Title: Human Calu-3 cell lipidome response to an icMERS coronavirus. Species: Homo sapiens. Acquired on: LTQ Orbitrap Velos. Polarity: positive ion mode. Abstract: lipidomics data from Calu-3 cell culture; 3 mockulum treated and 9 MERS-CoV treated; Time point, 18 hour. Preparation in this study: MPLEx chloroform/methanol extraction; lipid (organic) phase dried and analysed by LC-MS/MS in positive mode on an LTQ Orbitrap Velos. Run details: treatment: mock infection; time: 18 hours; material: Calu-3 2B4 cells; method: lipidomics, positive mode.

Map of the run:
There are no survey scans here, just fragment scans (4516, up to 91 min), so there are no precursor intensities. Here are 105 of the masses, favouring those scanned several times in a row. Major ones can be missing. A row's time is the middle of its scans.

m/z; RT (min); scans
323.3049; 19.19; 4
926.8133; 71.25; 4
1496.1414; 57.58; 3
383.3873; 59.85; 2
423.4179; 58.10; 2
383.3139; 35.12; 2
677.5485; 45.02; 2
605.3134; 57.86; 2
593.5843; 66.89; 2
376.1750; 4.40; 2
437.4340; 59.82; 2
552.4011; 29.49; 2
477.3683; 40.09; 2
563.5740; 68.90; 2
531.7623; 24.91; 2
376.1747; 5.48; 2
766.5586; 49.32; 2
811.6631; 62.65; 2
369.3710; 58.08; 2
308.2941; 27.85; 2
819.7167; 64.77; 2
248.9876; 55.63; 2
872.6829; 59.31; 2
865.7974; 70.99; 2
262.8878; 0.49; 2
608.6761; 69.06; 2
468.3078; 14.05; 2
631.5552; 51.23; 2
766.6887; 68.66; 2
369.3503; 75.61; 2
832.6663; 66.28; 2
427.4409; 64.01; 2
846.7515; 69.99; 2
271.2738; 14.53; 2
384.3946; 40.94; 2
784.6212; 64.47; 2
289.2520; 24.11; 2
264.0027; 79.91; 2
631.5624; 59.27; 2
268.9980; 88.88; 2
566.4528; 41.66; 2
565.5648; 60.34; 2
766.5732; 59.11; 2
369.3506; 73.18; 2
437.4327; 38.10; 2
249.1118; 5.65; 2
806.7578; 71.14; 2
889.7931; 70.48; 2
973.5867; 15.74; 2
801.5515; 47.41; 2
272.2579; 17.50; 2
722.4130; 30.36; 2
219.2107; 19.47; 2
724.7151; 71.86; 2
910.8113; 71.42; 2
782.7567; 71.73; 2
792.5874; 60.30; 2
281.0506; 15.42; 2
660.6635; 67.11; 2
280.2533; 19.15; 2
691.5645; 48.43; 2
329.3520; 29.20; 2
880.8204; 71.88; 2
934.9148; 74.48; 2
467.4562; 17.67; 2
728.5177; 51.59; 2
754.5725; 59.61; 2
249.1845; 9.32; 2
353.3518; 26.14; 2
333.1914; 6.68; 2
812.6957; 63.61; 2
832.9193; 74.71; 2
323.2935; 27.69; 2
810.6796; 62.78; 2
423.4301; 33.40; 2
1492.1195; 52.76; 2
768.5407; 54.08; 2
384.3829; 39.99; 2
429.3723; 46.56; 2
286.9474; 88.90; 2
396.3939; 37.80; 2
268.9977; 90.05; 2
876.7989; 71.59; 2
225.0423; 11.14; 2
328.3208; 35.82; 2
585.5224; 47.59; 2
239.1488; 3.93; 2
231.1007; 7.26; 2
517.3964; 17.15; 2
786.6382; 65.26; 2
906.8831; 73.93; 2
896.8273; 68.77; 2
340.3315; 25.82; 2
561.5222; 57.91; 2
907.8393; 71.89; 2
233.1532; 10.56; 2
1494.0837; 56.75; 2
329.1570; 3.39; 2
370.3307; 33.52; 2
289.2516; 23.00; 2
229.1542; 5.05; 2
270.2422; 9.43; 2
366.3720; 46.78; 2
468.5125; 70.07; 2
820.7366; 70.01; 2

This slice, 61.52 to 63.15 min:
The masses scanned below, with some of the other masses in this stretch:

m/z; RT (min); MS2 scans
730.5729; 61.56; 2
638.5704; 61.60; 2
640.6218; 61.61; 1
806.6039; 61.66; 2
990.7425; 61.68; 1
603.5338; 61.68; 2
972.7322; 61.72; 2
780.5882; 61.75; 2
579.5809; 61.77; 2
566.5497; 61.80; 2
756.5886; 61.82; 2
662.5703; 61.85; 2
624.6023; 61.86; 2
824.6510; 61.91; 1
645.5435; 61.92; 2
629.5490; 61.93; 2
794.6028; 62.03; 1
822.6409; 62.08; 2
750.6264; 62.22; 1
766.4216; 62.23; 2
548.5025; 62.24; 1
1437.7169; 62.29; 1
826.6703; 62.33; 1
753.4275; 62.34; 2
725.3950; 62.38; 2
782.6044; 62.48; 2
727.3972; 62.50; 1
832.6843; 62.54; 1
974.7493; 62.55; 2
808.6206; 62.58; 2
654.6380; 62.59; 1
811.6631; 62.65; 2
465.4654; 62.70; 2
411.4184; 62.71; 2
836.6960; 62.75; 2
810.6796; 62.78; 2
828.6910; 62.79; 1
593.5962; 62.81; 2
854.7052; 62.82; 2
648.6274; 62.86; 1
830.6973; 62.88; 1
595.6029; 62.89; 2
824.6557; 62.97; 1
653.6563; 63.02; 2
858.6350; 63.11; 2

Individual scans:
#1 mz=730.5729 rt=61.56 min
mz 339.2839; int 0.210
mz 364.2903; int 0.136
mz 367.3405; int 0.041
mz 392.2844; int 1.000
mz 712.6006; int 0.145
Best ion formula, uncertain: C41H81NO7P+. A better scan would help confirm this. (p = 0.78)

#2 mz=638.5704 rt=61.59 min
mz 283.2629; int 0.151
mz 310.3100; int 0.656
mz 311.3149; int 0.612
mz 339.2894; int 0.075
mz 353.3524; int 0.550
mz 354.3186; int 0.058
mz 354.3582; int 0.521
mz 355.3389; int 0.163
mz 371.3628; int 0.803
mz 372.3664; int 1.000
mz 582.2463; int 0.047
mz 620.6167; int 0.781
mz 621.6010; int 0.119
Best ion formula, uncertain: C39H76NO5+.

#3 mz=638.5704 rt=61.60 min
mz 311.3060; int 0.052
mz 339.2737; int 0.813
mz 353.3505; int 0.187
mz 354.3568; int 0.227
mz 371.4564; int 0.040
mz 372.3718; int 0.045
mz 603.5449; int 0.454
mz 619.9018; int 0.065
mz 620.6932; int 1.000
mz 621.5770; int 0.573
The ion is C39H76NO5+. A better scan would help confirm this. Some main peaks are unassigned, so the spectrum may be mixed.

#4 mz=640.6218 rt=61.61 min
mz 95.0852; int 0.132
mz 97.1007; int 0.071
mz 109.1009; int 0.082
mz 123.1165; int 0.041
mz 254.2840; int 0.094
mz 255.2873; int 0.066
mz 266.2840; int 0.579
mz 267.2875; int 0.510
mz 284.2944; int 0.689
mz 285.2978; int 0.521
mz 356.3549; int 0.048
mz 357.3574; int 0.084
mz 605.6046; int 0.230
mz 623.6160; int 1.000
The ion is C40H82NO4+.

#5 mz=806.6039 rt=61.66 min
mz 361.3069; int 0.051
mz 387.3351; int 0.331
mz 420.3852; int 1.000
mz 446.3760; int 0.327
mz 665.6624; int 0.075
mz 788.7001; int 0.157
The ion is C47H85NO7P+. A better scan would help confirm this.

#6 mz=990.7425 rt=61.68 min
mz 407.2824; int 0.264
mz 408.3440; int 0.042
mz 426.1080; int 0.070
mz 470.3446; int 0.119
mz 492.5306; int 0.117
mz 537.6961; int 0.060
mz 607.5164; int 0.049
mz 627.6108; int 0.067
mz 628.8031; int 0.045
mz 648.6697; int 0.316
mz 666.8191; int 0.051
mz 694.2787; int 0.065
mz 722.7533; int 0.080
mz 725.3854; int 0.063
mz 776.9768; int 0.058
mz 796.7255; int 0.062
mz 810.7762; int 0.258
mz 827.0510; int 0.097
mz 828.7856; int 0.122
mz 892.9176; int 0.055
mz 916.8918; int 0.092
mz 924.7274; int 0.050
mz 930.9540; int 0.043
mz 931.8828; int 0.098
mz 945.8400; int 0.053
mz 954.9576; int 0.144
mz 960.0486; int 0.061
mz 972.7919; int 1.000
Best ion formula, uncertain: C54H104NO14+. Another ion of the same compound would help confirm this.

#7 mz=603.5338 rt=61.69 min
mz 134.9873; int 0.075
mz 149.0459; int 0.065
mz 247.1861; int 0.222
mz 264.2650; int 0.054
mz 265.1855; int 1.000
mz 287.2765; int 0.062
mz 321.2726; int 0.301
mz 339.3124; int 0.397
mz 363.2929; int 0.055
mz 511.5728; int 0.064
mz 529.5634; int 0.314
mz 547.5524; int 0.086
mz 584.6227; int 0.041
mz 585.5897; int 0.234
Best ion formula, uncertain: C39H71O4+.

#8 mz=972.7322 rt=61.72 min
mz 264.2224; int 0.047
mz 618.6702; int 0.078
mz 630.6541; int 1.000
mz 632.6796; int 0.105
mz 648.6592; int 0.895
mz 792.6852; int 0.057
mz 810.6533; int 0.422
Likely formula C54H101NO13 ([M+H]+, ion C54H102NO13+). A better scan would help confirm this. (p = 0.92).
Fragment ions: m/z 810.6533 C48H90O9+•; m/z 792.6852 C52H90NO4+; m/z 630.6541 C43H84NO+

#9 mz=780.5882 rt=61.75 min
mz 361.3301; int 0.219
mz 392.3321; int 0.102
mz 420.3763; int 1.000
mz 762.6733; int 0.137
Best ion formula, uncertain: C45H83NO7P+. (p = 0.79). Class: Glycerophospholipids.
Fragment ions: m/z 392.3321 C28H42N+; m/z 361.3301 C21H45O4+

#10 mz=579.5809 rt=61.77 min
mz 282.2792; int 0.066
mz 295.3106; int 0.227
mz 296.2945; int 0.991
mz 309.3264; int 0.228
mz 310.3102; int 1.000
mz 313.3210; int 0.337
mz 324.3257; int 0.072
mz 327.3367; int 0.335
Likely N-[2-(heptadecanoylamino)ethyl]octadecanamide, CCCCCCCCCCCCCCCCCC(=O)NCCNC(=O)CCCCCCCCCCCCCCCC or a close isomer (C37H74N2O2, [M+H]+). (p = 0.74).
Fragment ions: m/z 327.3367 C20H43N2O+; m/z 324.3257 C21H42NO+; m/z 313.3210 C19H41N2O+; m/z 310.3102 C20H40NO+; m/z 309.3264 C20H41N2+; m/z 296.2945 C19H38NO+; m/z 295.3106 C19H39N2+; m/z 282.2792 C18H36NO+

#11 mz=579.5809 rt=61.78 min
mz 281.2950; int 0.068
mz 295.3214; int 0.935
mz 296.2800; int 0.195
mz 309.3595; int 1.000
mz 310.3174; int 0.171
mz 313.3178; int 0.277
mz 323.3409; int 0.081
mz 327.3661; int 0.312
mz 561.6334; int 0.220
The ion is C37H75N2O2+. A better scan would help confirm this. Some main peaks are unassigned, so the spectrum may be mixed.

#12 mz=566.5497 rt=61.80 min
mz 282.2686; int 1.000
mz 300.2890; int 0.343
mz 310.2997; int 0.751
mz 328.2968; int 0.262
The ion is C36H72NO3+. A better scan would help confirm this. Some main peaks are unassigned, so the spectrum may be mixed.

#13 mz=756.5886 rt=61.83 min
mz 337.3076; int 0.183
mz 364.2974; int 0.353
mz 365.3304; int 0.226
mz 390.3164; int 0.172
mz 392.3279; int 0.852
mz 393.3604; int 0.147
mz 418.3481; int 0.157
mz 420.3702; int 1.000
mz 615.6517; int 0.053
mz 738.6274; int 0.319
Best ion formula, uncertain: C43H83NO7P+. A better scan would help confirm this. (p = 0.75).
Fragment ions: m/z 392.3279 C21H47NO3P+; m/z 390.3164 C28H40N+; m/z 364.2974 C19H43NO3P+

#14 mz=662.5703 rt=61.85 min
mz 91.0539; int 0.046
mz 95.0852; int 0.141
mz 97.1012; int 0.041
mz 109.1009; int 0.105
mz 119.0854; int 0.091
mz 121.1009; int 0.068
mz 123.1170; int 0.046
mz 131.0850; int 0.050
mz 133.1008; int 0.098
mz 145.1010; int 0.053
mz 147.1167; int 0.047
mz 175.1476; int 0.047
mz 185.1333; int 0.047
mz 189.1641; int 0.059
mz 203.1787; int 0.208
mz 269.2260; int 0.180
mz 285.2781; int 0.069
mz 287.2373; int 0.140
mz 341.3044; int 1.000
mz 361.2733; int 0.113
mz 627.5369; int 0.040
DG 18:0_20:4, C41H72O5, [M+NH4]+; diacylglycerol by its class-specific fragments.
Fragment ions: m/z 361.2733 C23H37O3+; m/z 341.3044 C21H41O3+; m/z 287.2373 C20H31O+; m/z 285.2781 C18H37O2+; m/z 269.2260 C20H29+; m/z 203.1787 C15H23+; m/z 189.1641 C14H21+; m/z 175.1476 C13H19+; m/z 147.1167 C11H15+; m/z 145.1010 C11H13+; m/z 133.1008 C10H13+; m/z 131.0850 C10H11+; m/z 123.1170 C9H15+; m/z 121.1009 C9H13+; m/z 119.0854 C9H11+; m/z 109.1009 C8H13+; m/z 97.1012 C7H13+; m/z 95.0852 C7H11+; m/z 91.0539 C7H7+

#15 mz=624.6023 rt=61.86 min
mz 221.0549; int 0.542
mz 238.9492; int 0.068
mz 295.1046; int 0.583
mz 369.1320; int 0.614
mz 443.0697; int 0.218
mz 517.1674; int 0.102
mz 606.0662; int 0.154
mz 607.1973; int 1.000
Reads as siloxane background ion. A better scan would help confirm this. (p = 0.93)

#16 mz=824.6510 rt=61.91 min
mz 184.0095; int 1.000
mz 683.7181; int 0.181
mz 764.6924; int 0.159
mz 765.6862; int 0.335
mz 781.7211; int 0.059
Best ion formula, uncertain: C48H91NO7P+. Some main peaks are unassigned, so the spectrum may be mixed.

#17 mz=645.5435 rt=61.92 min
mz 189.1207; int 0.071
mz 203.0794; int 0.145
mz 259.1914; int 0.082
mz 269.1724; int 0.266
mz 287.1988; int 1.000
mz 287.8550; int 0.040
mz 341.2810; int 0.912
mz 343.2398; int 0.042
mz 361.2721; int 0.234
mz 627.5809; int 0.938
Elutes with scan 14, and together they fit one molecule, C41H72O5, as [M+NH4]+ there and [M+H]+ here. The ion is then C41H73O5+.

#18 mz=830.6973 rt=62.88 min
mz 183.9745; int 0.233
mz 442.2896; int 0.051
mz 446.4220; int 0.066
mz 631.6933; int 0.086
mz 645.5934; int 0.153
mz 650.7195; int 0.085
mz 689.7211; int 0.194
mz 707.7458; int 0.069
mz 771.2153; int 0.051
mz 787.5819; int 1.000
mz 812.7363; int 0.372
Best ion formula, uncertain: C48H97NO7P+. A better scan would help confirm this. Some main peaks are unassigned, so the spectrum may be mixed.

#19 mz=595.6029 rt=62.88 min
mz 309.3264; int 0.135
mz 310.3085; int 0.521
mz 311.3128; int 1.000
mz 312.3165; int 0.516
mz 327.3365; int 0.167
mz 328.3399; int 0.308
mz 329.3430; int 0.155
Best ion formula, uncertain: C38H77N2O2+. The selected precursor is its M+2 isotope peak.

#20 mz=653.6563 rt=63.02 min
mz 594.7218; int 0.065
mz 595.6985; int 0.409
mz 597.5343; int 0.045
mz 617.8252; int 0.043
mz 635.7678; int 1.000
Reads as inorganic or metal-containing ion. (p = 0.65)

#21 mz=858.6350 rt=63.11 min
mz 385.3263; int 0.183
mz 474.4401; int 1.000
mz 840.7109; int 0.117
The ion is C51H89NO7P+. A better scan would help confirm this.

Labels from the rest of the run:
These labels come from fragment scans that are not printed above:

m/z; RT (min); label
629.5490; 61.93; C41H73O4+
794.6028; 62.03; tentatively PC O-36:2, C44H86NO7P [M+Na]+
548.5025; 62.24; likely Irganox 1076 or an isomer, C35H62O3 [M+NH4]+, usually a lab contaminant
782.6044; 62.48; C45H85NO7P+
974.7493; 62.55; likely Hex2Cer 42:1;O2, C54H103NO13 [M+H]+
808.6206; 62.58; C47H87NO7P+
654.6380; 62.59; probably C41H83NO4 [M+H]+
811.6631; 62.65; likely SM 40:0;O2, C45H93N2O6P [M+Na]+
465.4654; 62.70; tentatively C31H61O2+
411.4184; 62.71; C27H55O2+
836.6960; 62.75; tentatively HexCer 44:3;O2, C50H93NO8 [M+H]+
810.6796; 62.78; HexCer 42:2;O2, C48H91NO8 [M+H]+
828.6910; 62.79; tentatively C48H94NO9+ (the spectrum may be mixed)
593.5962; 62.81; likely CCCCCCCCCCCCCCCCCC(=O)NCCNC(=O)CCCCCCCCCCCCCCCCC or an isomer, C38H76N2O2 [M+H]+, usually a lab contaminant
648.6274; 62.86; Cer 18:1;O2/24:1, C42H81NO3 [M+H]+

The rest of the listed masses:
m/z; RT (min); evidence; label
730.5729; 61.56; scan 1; tentatively C41H81NO7P+
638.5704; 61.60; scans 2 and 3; tentatively C39H76NO5+
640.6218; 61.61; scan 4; probably C40H82NO4+
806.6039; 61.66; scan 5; probably C47H85NO7P+
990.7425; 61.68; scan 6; tentatively C54H104NO14+
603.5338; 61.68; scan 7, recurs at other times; tentatively C39H71O4+ (perhaps background, or a peak's tail)
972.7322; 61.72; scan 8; probably C54H101NO13 [M+H]+
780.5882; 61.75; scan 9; tentatively C45H83NO7P+
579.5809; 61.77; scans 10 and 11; likely N-[2-(heptadecanoylamino)ethyl]octadecanamide or an isomer, C37H74N2O2 [M+H]+, usually a lab contaminant
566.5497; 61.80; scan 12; probably C36H72NO3+ (the spectrum may be mixed)
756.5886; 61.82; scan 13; tentatively C43H83NO7P+
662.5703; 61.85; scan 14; DG 18:0_20:4, C41H72O5 [M+NH4]+
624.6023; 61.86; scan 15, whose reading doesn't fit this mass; unlabelled
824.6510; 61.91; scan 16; tentatively C48H91NO7P+ (the spectrum may be mixed)
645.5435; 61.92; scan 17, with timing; probably [M+H]+ of the molecule that gives 662.5703 (DG 18:0_20:4)
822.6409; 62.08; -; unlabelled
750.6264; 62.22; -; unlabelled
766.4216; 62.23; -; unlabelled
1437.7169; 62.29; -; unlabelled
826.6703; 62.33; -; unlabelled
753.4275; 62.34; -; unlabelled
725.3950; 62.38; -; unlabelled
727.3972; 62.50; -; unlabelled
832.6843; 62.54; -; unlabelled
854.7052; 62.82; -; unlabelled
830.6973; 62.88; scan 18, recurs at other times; tentatively C48H97NO7P+ (the spectrum may be mixed) (perhaps background, or a peak's tail)
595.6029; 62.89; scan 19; perhaps an isotope peak of C38H77N2O2+
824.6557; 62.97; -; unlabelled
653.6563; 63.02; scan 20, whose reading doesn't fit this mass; unlabelled
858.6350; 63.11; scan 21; probably C51H89NO7P+

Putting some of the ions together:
- At 61.85 min, 2 masses probably come from one molecule, DG 18:0_20:4 (C41H72O5): 662.5703 [M+NH4]+ and 645.5435 [M+H]+.